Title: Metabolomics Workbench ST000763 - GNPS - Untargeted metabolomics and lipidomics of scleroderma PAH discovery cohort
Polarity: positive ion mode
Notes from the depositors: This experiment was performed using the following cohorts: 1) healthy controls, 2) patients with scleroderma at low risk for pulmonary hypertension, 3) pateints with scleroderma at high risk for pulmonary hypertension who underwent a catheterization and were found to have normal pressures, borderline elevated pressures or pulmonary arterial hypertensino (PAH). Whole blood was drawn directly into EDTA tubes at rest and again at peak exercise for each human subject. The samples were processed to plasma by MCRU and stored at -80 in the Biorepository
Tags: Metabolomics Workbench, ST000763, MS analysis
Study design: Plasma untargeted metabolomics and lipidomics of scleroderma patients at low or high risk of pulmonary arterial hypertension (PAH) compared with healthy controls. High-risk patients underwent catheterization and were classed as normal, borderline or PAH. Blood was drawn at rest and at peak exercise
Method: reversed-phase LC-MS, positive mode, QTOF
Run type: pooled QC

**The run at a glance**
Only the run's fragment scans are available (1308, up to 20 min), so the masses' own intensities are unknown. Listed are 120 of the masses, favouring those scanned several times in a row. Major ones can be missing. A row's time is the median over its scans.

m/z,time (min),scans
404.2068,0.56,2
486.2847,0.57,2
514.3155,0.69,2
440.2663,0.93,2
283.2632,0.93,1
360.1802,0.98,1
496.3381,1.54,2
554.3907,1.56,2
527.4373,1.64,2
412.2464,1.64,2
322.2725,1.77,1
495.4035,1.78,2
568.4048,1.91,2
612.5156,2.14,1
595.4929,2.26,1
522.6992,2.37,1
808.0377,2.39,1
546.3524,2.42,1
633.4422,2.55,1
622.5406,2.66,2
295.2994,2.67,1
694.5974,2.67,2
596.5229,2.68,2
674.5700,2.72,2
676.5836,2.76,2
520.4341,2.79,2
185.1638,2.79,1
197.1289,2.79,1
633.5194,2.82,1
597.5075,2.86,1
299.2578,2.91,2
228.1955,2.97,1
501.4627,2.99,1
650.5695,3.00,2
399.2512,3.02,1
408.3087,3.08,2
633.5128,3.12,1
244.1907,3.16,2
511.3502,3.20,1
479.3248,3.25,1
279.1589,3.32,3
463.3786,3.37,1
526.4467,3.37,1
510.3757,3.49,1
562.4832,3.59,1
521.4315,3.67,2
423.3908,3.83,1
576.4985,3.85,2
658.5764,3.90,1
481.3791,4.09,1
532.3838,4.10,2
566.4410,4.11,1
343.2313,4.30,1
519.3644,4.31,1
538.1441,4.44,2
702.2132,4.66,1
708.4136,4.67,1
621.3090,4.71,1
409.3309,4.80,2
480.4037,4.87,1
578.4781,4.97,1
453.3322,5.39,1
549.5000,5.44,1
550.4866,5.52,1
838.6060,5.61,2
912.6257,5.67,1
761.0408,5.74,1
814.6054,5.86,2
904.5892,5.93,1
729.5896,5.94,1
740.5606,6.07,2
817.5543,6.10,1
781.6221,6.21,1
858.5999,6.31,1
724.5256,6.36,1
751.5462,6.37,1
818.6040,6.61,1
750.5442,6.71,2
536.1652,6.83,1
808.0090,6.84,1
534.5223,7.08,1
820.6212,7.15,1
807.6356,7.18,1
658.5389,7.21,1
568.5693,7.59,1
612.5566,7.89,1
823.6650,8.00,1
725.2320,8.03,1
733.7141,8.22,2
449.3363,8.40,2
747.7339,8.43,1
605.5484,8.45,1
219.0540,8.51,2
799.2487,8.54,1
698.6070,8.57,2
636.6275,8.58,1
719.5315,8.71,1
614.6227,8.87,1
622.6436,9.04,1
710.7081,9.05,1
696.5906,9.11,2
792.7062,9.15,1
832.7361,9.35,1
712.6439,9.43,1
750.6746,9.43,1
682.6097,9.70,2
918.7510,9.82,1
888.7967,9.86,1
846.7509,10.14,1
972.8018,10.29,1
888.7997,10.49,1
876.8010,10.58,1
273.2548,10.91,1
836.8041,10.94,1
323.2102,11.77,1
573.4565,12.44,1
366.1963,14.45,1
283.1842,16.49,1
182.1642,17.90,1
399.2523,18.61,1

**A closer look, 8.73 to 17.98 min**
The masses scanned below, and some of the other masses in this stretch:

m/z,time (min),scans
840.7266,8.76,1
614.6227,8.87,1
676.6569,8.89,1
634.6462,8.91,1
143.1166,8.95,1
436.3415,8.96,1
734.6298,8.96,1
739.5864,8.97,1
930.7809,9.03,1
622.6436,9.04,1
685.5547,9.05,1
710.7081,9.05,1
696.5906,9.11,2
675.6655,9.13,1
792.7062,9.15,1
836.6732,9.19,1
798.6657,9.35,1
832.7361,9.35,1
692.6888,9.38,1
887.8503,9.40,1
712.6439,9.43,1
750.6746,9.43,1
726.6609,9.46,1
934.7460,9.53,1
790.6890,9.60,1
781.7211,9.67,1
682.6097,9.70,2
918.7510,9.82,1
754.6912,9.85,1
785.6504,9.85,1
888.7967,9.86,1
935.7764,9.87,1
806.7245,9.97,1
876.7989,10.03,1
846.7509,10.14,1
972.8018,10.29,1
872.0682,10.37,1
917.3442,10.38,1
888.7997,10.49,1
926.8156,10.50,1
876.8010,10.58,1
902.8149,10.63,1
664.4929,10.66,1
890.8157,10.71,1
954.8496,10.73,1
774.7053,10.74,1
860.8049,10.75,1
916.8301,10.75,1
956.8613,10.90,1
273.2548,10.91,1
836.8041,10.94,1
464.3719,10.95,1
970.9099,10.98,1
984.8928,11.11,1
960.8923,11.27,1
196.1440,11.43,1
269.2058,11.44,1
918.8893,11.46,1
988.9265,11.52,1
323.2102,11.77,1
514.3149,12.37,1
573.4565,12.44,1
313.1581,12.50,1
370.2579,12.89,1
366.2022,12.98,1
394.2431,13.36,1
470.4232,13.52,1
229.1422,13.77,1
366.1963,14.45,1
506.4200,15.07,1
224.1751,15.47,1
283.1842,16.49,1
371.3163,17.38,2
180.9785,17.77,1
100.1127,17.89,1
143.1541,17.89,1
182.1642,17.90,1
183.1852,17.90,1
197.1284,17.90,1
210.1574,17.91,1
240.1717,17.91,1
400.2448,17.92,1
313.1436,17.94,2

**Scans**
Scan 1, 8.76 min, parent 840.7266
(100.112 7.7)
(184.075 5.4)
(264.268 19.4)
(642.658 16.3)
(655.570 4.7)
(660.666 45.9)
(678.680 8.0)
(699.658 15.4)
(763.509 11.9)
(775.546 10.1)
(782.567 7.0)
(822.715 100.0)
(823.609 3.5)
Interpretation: Ion C50H98NO8+, likely [M+H]+ of C50H97NO8; structure open.
Peak formulas, by exact mass: 100.112 C6H14N+; 184.075 C12H10NO+; 264.268 C18H34N+; 642.658 C44H84NO+; 660.666 C44H86NO2+; 678.680 C44H88NO3+; 822.715 C50H96NO7+

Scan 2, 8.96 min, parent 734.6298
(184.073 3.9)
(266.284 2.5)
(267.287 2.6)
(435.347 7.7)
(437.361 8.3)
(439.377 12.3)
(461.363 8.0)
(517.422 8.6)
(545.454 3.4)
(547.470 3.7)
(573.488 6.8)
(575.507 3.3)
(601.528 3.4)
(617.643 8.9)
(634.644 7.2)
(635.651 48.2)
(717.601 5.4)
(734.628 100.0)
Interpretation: triacylglycerol; TG 42:3; C45H80O6; [M+NH4]+. Only the total of carbons and double bonds is known.
Peak formulas, by exact mass: 266.284 C18H36N+; 435.347 C27H47O4+; 437.361 C27H49O4+; 439.377 C27H51O4+; 461.363 C29H49O4+; 545.454 C35H61O4+; 547.470 C35H63O4+; 573.488 C37H65O4+; 575.507 C37H67O4+; 717.601 C45H81O6+; 734.628 C45H84NO6+ (precursor)

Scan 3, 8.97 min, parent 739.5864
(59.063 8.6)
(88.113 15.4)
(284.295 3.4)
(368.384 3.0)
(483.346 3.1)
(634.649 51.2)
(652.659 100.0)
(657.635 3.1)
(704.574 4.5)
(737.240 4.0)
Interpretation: Comes out with scan 2, and the two masses fit one molecule, C45H80O6, as [M+NH4]+ there and [M+Na]+ here. That would make the ion C45H80NaO6+.

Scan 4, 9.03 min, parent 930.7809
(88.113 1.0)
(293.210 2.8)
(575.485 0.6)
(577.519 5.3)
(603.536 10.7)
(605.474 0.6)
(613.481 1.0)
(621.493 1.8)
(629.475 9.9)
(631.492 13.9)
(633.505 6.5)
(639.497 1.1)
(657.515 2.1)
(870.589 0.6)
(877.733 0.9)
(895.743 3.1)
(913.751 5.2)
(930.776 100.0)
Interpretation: Tentative composition C57H104NO8+.
Peak formulas, by exact mass: 293.210 C18H29O3+; 575.485 C33H67O7+; 577.519 C37H69O4+; 603.536 C39H71O4+; 613.481 C39H65O5+; 629.475 C39H65O6+; 631.492 C39H67O6+; 877.733 C57H97O6+; 895.743 C57H99O7+; 913.751 C57H101O8+; 930.776 C57H104NO8+ (precursor)

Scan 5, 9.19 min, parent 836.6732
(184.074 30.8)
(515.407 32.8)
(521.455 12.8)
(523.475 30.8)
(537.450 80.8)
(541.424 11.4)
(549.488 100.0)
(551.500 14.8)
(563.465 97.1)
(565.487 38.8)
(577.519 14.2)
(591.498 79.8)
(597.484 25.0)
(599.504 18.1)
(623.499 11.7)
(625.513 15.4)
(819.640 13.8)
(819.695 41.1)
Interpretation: Level 4: C53H90NO6+.
Peak formulas, by exact mass: 515.407 C33H55O4+; 521.455 C33H61O4+; 537.450 C33H61O5+; 541.424 C35H57O4+; 549.488 C35H65O4+; 563.465 C35H63O5+; 565.487 C38H63NO2+•; 577.519 C37H69O4+; 591.498 C37H67O5+; 599.504 C39H67O4+

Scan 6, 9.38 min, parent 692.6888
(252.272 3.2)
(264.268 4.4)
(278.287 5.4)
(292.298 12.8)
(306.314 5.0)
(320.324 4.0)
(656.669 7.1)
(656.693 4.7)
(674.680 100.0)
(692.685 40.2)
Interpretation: Likely the lipid Cer 45:1;O2 (C45H89NO3, [M+H]+). This scan alone may not settle the call.
Peak formulas, by exact mass: 264.268 C18H34N+; 306.314 C21H40N+; 656.669 C45H86NO+; 674.680 C45H88NO2+; 692.685 C45H90NO3+ (precursor)

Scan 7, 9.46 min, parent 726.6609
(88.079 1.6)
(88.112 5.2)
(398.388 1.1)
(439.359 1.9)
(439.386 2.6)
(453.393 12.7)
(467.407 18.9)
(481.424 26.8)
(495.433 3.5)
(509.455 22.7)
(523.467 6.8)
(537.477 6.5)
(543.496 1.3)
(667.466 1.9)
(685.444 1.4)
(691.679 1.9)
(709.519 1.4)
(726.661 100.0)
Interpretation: The ion is C44H88NO6+. Likely class: Glycerolipids.
Peak formulas, by exact mass: 453.393 C28H53O4+; 467.407 C29H55O4+; 481.424 C30H57O4+; 509.455 C32H61O4+; 543.496 C33H67O5+; 726.661 C44H88NO6+ (precursor)

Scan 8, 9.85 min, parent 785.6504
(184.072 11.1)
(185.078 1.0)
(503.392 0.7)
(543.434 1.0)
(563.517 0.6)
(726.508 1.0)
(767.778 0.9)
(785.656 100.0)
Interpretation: SM 40:2;O2, C45H89N2O6P, [M+H]+; sphingomyelin by its class-specific fragments.

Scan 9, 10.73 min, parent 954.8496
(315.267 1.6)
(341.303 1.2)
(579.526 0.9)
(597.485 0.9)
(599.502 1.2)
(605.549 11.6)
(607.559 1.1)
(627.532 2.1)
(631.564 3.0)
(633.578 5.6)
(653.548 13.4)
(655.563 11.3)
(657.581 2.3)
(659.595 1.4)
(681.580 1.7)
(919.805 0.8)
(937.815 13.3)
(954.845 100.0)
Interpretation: The ion is C61H112NO6+. Likely class: Glycerolipids.
Peak formulas, by exact mass: 315.267 C22H35O+; 341.303 C21H41O3+; 599.502 C39H67O4+; 605.549 C39H73O4+; 627.532 C41H71O4+; 631.564 C41H75O4+; 653.548 C43H73O4+; 657.581 C43H77O4+; 659.595 C43H79O4+; 681.580 C45H77O4+; 954.845 C61H112NO6+ (precursor)

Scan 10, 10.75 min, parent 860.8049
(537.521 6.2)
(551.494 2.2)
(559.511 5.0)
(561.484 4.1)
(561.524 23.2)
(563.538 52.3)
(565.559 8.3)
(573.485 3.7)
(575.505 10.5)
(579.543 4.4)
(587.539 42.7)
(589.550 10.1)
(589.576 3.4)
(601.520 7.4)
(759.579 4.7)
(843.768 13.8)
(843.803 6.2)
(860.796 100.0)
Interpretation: Level 4: C55H106NO5+.
Peak formulas, by exact mass: 559.511 C37H67O3+; 561.524 C37H69O3+; 563.538 C37H71O3+; 565.559 C37H73O3+; 575.505 C37H67O4+; 587.539 C39H71O3+; 843.803 C55H105NO4+•

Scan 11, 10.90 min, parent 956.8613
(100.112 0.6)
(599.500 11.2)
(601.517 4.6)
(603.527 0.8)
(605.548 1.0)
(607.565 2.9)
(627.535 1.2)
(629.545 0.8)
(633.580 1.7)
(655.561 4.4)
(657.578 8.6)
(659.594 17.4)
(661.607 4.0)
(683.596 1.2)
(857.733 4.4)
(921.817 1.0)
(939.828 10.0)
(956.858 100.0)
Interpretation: Level 4: C61H114NO6+.
Peak formulas, by exact mass: 601.517 C39H69O4+; 605.548 C39H73O4+; 607.565 C39H75O4+; 627.535 C41H71O4+; 633.580 C41H77O4+; 683.596 C45H79O4+; 956.858 C61H114NO6+ (precursor)

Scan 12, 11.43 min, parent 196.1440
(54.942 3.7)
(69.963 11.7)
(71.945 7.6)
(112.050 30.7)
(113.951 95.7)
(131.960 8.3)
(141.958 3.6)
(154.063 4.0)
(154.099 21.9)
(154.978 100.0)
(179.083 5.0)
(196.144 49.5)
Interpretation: Tentative composition C10H18N3O+. This ion alone may not settle the call. Some main peaks are unassigned, so the spectrum may be mixed.

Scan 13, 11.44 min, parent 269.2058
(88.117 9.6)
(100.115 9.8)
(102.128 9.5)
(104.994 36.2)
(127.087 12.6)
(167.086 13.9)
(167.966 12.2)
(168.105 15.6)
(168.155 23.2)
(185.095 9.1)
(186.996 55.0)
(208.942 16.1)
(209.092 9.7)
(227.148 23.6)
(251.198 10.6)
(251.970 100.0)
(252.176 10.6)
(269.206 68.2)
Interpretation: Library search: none. No formula scored well. Low-mass fragments fit 102.128 C6H16N+.

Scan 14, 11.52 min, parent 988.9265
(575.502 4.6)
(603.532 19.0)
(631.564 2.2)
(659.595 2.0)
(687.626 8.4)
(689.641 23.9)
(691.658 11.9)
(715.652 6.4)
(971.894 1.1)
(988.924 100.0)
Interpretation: The ion is C63H122NO6+. Likely class: Glycerolipids.
Peak formulas, by exact mass: 575.502 C37H67O4+; 603.532 C39H71O4+; 631.564 C41H75O4+; 659.595 C43H79O4+; 687.626 C45H83O4+; 689.641 C45H85O4+; 691.658 C45H87O4+; 715.652 C46H85NO4+•; 988.924 C63H122NO6+ (precursor)

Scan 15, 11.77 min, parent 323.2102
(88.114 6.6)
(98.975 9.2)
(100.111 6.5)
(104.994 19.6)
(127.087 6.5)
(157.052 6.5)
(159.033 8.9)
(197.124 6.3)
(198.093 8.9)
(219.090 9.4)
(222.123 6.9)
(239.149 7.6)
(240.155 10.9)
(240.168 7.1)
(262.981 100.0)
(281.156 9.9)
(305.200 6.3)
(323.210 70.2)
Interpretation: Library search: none. No formula scored well. Low-mass fragments fit 127.087 C6H11N2O+, 100.111 C6H14N+.

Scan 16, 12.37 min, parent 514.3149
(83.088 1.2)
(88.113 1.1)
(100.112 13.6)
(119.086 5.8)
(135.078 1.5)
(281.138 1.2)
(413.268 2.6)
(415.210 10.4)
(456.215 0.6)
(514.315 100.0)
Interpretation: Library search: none. Tentative formulas, best first: C30H44NO6+, score 0.70. If C30H44NO6+: assigned ions: 415.210 C24H31O6+, 413.268 C26H37O4+, 281.138 C15H21O5+, 119.086 C9H11+, 100.112 C6H14N+, 88.113 C5H14N+.

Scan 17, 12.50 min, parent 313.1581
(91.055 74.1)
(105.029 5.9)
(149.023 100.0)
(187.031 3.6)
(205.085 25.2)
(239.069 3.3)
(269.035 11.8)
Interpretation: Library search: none. Tentative formulas, best first: C15H25N2O3S+, score 0.50. Low-mass fragments fit 91.055 C7H7+.

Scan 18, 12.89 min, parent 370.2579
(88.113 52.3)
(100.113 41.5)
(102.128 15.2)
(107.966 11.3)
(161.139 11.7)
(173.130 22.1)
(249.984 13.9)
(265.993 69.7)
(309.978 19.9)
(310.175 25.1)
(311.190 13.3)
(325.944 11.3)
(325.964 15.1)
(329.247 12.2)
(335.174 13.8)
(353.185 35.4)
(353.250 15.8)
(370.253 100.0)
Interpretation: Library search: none. No formula scored well. Low-mass fragments fit 161.139 C6H17N4O+, 102.128 C6H16N+, 100.113 C6H14N+, 88.113 C5H14N+.

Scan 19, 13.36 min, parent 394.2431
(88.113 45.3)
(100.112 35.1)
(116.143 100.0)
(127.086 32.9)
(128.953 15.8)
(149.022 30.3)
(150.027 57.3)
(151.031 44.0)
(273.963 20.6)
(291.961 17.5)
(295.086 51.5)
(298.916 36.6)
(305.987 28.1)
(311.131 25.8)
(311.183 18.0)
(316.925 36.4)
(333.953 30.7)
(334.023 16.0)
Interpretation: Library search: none. No formula scored well. Low-mass fragments fit 116.143 C7H18N+, 100.112 C6H14N+.

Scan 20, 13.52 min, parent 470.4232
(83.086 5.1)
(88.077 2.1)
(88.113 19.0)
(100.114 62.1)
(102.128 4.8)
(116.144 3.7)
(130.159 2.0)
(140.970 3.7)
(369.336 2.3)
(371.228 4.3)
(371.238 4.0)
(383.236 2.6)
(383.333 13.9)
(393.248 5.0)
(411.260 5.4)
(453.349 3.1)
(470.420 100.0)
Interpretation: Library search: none. No formula scored well. Low-mass fragments fit 116.144 C7H18N+, 102.128 C6H16N+, 88.113 C5H14N+, 83.086 C6H11+.

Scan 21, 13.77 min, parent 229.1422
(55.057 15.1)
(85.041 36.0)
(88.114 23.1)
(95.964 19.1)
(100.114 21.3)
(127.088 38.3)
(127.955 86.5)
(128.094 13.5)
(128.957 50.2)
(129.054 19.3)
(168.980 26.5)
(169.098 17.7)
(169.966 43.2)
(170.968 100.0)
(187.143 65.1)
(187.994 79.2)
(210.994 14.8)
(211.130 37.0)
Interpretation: Tentative composition C12H21O4+. This spectrum alone may not be enough to confirm it. Some main peaks are unassigned, so the spectrum may be mixed.

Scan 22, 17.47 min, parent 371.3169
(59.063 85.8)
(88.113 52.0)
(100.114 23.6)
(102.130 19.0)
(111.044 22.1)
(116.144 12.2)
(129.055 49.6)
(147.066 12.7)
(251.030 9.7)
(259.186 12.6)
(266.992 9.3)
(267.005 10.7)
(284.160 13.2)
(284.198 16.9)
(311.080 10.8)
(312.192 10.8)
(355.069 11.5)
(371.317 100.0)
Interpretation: The ion is C22H43O4+. This scan alone may not settle the call.

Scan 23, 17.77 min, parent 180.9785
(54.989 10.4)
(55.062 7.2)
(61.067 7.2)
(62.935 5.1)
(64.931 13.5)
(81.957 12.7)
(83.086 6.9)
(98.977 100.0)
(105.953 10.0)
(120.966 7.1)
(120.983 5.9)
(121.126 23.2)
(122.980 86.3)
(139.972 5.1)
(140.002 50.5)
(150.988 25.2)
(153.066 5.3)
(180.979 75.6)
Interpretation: Reads as inorganic or metal-containing ion.

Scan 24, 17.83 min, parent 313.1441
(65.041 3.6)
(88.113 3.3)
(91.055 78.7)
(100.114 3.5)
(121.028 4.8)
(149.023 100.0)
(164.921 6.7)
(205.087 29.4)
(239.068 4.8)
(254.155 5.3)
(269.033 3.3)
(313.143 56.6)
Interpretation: [M+H]+ of C19H20O4; probably Benzyl butyl phthalate, CCCCOC(=O)c1ccccc1C(=O)OCc1ccccc1 or a near isomer. This scan alone may not settle the call.
Peak formulas, by exact mass: 121.028 C7H5O2+; 149.023 C8H5O3+; 205.087 C12H13O3+; 313.143 C19H21O4+ (precursor)

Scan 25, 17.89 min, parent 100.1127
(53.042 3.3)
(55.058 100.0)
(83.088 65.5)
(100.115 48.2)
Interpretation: The ion is C6H14N+.

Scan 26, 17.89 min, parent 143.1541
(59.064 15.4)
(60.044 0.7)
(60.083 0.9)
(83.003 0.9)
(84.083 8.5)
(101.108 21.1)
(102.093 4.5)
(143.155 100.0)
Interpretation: Ion C8H19N2+, likely [M+H]+ of C8H18N2; structure open.

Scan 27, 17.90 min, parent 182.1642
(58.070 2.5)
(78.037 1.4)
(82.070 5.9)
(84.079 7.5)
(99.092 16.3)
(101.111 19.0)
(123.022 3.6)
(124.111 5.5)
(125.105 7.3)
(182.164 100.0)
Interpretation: Ion C10H20N3+, likely [M+H]+ of C10H19N3; structure open.

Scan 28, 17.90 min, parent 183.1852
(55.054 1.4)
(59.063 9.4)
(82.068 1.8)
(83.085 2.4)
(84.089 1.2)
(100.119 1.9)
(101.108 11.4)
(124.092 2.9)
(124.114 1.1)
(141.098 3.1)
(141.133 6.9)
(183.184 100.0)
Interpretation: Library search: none. No formula scored well. Low-mass fragments fit 101.108 C5H13N2+, 83.085 C6H11+, 55.054 C4H7+.

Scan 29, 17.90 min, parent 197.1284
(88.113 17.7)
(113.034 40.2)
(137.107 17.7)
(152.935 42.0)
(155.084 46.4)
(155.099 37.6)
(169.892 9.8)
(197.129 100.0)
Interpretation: The ion is C10H17N2O2+. This scan alone may not settle the call.

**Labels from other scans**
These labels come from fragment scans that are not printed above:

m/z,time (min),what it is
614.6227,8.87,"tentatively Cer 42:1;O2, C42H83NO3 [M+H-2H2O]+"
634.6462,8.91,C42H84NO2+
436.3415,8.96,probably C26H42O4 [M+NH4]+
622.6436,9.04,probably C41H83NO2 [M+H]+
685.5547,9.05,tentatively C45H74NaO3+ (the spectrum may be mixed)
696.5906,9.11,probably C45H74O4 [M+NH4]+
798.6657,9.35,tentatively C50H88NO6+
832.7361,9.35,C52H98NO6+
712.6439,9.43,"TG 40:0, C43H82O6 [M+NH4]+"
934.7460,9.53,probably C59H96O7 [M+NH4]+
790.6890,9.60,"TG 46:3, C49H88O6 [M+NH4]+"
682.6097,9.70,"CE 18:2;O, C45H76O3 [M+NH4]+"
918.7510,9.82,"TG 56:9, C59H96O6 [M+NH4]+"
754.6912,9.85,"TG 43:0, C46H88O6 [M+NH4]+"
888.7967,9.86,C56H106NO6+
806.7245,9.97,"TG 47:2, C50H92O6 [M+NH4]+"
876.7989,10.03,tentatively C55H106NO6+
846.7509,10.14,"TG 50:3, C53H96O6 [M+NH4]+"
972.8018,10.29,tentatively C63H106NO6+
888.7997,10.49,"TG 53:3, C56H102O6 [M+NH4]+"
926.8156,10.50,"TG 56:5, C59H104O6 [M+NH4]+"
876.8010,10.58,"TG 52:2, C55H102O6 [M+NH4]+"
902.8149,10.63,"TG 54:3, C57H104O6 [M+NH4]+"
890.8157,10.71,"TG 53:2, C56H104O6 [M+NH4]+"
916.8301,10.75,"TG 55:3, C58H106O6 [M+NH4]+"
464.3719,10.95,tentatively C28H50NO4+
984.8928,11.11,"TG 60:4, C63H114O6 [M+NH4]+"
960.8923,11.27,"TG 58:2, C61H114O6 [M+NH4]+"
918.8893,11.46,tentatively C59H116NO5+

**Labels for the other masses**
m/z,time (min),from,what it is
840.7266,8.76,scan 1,probably C50H97NO8 [M+H]+
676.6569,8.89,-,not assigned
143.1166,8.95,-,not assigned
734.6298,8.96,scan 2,"TG 42:3, C45H80O6 [M+NH4]+"
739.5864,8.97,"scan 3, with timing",probably [M+Na]+ of the molecule that gives 734.6298 (TG 42:3)
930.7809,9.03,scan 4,tentatively C57H104NO8+
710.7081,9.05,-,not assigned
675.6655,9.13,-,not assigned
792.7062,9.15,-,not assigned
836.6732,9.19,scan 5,C53H90NO6+
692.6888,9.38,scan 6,"likely Cer 45:1;O2, C45H89NO3 [M+H]+"
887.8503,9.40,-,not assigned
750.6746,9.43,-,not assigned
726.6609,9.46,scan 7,C44H88NO6+
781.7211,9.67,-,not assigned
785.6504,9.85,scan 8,"SM 40:2;O2, C45H89N2O6P [M+H]+"
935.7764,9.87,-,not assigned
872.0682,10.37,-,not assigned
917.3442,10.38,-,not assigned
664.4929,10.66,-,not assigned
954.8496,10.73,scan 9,C61H112NO6+
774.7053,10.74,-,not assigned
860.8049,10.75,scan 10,C55H106NO5+
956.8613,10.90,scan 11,C61H114NO6+
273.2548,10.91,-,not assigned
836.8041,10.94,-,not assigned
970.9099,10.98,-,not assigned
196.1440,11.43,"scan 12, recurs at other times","tentatively C10H18N3O+ (the spectrum may be mixed) (perhaps background, or a peak's tail)"
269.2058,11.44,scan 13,not assigned
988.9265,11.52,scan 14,C63H122NO6+
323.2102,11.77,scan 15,not assigned
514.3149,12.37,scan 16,not assigned
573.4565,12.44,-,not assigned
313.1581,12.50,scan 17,not assigned
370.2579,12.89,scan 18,not assigned
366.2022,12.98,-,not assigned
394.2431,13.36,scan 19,not assigned
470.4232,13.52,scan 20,not assigned
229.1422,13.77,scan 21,tentatively C12H21O4+ (the spectrum may be mixed)
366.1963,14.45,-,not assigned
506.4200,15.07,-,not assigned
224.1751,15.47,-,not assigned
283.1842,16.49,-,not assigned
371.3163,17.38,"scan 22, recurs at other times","probably C22H43O4+ (perhaps background, or a peak's tail)"
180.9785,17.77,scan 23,probably an inorganic or metal-containing ion
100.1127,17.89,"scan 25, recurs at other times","probably C6H14N+ (perhaps background, or a peak's tail)"
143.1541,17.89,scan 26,probably C8H18N2 [M+H]+
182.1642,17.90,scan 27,probably C10H19N3 [M+H]+
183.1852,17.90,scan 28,not assigned
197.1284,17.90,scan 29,probably C10H17N2O2+
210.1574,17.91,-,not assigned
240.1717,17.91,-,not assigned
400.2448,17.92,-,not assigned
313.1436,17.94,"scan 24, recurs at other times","likely Benzyl butyl phthalate or an isomer, C19H20O4 [M+H]+, usually a lab contaminant (perhaps background, or a peak's tail)"

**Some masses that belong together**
- At 8.96 min, 2 masses probably come from one molecule, TG 42:3 (C45H80O6): 734.6298 [M+NH4]+ and 739.5864 [M+Na]+.